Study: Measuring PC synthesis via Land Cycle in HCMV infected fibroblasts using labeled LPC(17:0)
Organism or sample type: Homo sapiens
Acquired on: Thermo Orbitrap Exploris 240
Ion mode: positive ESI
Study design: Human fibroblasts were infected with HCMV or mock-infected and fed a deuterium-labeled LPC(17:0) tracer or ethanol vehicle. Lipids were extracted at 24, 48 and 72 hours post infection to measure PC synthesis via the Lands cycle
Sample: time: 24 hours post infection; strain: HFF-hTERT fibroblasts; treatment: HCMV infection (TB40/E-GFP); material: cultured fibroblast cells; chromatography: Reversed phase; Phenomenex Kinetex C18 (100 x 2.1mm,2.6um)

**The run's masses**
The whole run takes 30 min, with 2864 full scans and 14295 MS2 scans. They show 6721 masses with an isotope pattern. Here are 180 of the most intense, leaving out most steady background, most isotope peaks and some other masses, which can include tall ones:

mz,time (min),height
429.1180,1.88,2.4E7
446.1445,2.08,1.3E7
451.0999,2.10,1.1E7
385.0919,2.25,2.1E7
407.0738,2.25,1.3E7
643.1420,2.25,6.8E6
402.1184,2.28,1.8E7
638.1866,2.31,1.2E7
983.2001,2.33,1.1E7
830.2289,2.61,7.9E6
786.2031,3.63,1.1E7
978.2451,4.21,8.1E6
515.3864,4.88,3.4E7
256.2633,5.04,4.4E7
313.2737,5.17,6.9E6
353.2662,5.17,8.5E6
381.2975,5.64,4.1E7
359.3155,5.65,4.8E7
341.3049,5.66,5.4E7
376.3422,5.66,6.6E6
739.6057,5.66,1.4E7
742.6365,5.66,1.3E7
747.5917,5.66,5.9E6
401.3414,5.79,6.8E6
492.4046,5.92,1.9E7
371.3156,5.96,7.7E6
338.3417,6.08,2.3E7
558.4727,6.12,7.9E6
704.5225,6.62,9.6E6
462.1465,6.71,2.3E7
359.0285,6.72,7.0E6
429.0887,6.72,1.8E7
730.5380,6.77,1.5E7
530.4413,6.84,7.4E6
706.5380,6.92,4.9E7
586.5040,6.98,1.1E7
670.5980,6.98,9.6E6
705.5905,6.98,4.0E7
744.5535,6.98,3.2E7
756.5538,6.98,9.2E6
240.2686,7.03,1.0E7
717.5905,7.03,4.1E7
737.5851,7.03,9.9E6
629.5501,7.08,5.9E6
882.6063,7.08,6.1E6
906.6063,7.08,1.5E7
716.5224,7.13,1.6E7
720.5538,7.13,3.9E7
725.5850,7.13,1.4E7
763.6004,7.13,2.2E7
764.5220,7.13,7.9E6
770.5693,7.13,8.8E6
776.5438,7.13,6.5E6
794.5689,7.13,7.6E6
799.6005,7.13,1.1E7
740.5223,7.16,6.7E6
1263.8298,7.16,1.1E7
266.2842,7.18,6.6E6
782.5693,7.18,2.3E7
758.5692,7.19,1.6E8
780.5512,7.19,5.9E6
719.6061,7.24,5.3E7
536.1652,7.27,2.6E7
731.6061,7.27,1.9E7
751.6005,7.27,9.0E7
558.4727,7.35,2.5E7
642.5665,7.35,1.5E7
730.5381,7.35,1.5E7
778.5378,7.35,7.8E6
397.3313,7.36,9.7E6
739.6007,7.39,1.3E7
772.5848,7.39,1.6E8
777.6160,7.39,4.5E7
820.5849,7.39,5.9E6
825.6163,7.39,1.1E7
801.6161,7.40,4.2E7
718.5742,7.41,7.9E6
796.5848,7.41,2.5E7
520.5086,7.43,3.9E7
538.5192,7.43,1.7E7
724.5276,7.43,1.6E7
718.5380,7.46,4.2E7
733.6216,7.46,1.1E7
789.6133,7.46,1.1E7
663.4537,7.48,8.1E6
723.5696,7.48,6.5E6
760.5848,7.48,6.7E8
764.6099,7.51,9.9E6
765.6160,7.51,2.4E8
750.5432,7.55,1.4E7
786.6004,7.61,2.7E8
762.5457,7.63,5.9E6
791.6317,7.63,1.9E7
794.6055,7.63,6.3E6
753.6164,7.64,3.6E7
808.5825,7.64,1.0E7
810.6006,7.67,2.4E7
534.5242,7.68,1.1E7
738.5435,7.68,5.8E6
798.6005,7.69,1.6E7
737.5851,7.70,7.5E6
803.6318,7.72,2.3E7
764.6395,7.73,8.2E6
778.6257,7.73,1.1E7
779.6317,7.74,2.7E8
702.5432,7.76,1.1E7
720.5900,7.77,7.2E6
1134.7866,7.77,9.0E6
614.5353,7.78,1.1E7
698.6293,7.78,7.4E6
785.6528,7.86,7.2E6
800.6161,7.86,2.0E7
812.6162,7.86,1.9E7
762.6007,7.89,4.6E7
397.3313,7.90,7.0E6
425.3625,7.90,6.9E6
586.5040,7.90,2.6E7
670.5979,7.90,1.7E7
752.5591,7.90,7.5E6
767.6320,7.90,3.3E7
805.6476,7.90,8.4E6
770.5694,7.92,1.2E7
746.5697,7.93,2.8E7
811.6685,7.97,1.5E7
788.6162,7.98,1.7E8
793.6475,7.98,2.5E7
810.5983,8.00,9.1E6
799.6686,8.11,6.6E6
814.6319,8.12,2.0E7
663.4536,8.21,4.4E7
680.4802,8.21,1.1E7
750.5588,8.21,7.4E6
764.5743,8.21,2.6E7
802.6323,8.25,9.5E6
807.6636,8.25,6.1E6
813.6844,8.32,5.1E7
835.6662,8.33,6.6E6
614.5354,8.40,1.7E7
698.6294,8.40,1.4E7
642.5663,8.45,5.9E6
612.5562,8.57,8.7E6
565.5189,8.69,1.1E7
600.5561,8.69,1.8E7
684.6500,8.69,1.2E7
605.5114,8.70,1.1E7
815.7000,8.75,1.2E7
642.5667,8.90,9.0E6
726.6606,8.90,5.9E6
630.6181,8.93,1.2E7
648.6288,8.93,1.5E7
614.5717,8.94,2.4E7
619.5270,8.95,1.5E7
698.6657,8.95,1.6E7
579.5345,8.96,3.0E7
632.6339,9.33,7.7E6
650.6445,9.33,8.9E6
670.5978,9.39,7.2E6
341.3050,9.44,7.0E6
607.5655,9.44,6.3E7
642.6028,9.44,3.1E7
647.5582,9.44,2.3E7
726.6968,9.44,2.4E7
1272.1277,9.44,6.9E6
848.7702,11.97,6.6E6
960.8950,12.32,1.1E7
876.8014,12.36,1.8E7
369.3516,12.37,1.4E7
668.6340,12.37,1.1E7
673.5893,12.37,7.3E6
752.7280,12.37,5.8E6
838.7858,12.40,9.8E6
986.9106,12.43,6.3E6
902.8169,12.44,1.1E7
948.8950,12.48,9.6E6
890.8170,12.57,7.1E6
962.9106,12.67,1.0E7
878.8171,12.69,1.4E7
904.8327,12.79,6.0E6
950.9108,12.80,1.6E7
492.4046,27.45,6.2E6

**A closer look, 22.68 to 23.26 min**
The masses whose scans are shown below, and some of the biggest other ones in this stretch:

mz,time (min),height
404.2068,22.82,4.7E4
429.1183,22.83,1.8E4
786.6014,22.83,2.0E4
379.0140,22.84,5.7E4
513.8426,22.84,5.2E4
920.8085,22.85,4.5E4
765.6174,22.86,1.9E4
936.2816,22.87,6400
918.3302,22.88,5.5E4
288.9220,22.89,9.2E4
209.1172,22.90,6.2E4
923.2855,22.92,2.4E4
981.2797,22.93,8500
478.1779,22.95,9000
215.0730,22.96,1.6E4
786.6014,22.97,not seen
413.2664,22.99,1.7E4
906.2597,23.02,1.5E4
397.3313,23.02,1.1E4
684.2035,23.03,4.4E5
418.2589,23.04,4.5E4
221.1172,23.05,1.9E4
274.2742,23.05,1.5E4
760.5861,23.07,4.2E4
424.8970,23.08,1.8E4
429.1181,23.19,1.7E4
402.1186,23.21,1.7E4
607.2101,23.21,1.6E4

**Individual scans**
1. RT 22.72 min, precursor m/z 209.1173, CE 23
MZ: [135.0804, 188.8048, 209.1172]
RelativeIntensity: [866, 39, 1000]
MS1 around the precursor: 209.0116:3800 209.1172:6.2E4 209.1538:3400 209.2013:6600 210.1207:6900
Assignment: The ion is C12H17O3+. Estimated probability 0.99.
Peak formulas, by exact mass: 135.0804 C9H11O+ (C3H6O2 lost); 209.1172 C12H17O3+ precursor

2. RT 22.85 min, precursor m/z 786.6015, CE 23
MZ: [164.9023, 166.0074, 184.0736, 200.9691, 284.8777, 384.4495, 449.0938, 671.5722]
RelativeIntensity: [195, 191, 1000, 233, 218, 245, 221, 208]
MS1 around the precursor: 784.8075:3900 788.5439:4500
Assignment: phosphatidylcholine; PC 36:2; C44H84NO8P; [M+H]+.
Peak formulas, by exact mass: 184.0736 C5H15NO4P+; 671.5722 C40H80O5P+ (C4H5NO3 lost)

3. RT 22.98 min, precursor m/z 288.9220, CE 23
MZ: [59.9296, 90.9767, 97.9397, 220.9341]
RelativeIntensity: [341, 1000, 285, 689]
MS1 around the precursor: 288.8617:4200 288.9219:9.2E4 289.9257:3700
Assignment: Likely inorganic or metal-containing ion. Estimated probability 0.65.

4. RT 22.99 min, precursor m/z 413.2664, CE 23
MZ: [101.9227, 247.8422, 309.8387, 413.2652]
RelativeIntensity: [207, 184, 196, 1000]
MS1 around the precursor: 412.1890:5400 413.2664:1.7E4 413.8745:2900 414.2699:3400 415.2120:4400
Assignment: Ion formula probably C24H38NaO4+. This scan alone may not settle the call.

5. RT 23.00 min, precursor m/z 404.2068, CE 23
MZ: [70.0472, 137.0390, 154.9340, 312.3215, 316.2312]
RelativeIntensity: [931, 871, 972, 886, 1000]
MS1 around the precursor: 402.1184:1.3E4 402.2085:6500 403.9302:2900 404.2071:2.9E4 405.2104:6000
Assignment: Ion formula probably C22H30NO6+. This scan alone may not settle the call. Some main peaks are unassigned, so the spectrum may be mixed.

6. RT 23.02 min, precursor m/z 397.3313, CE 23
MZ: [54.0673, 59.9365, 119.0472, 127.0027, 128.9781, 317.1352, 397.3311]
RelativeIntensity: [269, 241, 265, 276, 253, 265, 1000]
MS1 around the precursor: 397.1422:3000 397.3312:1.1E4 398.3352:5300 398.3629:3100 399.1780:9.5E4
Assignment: Ion formula probably C24H45O4+. This scan alone may not settle the call. Some main peaks are unassigned, so the spectrum may be mixed.

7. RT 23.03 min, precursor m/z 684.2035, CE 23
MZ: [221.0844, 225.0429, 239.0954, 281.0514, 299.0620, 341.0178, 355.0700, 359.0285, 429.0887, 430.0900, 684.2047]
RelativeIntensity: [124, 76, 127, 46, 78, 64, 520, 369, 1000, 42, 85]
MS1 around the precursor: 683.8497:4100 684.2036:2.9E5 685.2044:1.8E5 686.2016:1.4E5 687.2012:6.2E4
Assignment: Likely siloxane background ion. Estimated probability 0.95.

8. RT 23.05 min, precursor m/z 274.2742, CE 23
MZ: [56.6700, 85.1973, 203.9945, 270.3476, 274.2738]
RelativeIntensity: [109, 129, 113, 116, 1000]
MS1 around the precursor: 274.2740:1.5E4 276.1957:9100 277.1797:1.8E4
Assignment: Ion formula probably C16H36NO2+. This scan alone may not settle the call.

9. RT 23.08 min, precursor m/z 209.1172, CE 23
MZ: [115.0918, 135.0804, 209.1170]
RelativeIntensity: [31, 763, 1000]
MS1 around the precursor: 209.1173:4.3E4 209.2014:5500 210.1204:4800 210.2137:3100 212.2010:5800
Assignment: The ion is C12H17O3+. This scan alone may not settle the call. Estimated probability 0.96.
Peak formulas, by exact mass: 135.0804 C9H11O+ (C3H6O2 lost); 209.1170 C12H17O3+ precursor

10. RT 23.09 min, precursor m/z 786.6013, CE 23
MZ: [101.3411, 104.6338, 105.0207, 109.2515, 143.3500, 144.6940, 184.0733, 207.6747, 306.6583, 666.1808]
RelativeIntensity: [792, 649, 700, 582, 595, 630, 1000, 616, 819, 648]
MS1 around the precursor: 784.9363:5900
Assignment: Ion formula probably C44H85NO8P+. Some main peaks are unassigned, so the spectrum may be mixed.

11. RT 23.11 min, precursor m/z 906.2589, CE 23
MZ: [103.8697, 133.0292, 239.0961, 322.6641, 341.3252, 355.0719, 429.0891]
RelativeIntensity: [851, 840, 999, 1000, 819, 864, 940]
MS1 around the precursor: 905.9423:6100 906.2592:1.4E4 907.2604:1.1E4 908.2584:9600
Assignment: Likely siloxane background ion. This scan alone may not settle the call. Estimated probability 0.93.

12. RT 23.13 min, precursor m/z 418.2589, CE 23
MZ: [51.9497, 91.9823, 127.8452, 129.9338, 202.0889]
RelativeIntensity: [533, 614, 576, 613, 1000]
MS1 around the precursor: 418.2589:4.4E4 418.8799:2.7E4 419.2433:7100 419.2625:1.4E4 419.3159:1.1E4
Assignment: Ion formula probably C24H36NO5+. Some main peaks are unassigned, so the spectrum may be mixed.

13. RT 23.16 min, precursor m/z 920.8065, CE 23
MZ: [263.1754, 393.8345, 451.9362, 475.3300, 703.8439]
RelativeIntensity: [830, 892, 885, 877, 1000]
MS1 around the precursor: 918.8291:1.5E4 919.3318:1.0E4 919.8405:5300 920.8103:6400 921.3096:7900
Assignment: Ion formula probably C60H106NO5+. Some main peaks are unassigned, so the spectrum may be mixed. The spectrum may be mixed.

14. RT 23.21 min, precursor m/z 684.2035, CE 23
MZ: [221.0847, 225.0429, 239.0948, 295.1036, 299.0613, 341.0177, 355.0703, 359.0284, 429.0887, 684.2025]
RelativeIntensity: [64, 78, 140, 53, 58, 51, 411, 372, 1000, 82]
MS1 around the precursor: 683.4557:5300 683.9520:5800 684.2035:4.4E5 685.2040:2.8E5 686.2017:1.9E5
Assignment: Likely siloxane background ion. Estimated probability 0.95.

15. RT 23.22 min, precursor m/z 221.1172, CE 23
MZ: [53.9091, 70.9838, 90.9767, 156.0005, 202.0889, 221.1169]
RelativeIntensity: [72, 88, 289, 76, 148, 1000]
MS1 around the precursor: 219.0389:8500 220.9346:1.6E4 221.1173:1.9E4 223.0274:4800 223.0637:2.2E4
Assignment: Ion formula probably C13H17O3+.

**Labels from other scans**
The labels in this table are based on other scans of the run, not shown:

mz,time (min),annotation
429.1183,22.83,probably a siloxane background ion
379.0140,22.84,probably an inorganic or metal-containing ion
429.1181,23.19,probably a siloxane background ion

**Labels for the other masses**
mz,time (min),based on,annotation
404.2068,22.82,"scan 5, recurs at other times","tentatively C22H30NO6+ (the spectrum may be mixed) (perhaps background, or a peak's tail)"
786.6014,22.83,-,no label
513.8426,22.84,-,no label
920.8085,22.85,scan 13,tentatively C60H106NO5+ (the spectrum may be mixed)
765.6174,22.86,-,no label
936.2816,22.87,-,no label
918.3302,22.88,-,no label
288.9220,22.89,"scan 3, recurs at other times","probably an inorganic or metal-containing ion (perhaps background, or a peak's tail)"
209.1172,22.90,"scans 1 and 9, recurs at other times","C12H17O3+ (perhaps background, or a peak's tail)"
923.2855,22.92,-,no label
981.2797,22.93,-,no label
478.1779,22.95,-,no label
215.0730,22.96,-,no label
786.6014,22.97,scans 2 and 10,"PC 36:2, C44H84NO8P [M+H]+ (not in the survey scan, so doubtful)"
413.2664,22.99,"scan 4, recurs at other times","tentatively C24H38NaO4+ (perhaps background, or a peak's tail)"
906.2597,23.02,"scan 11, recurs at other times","probably a siloxane background ion (perhaps background, or a peak's tail)"
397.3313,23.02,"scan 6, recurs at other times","tentatively C24H45O4+ (the spectrum may be mixed) (perhaps background, or a peak's tail)"
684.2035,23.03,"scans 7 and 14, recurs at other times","probably a siloxane background ion (perhaps background, or a peak's tail)"
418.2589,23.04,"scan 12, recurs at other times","tentatively C24H36NO5+ (the spectrum may be mixed) (perhaps background, or a peak's tail)"
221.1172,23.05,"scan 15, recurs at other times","tentatively C13H17O3+ (perhaps background, or a peak's tail)"
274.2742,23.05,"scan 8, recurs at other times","tentatively C16H36NO2+ (perhaps background, or a peak's tail)"
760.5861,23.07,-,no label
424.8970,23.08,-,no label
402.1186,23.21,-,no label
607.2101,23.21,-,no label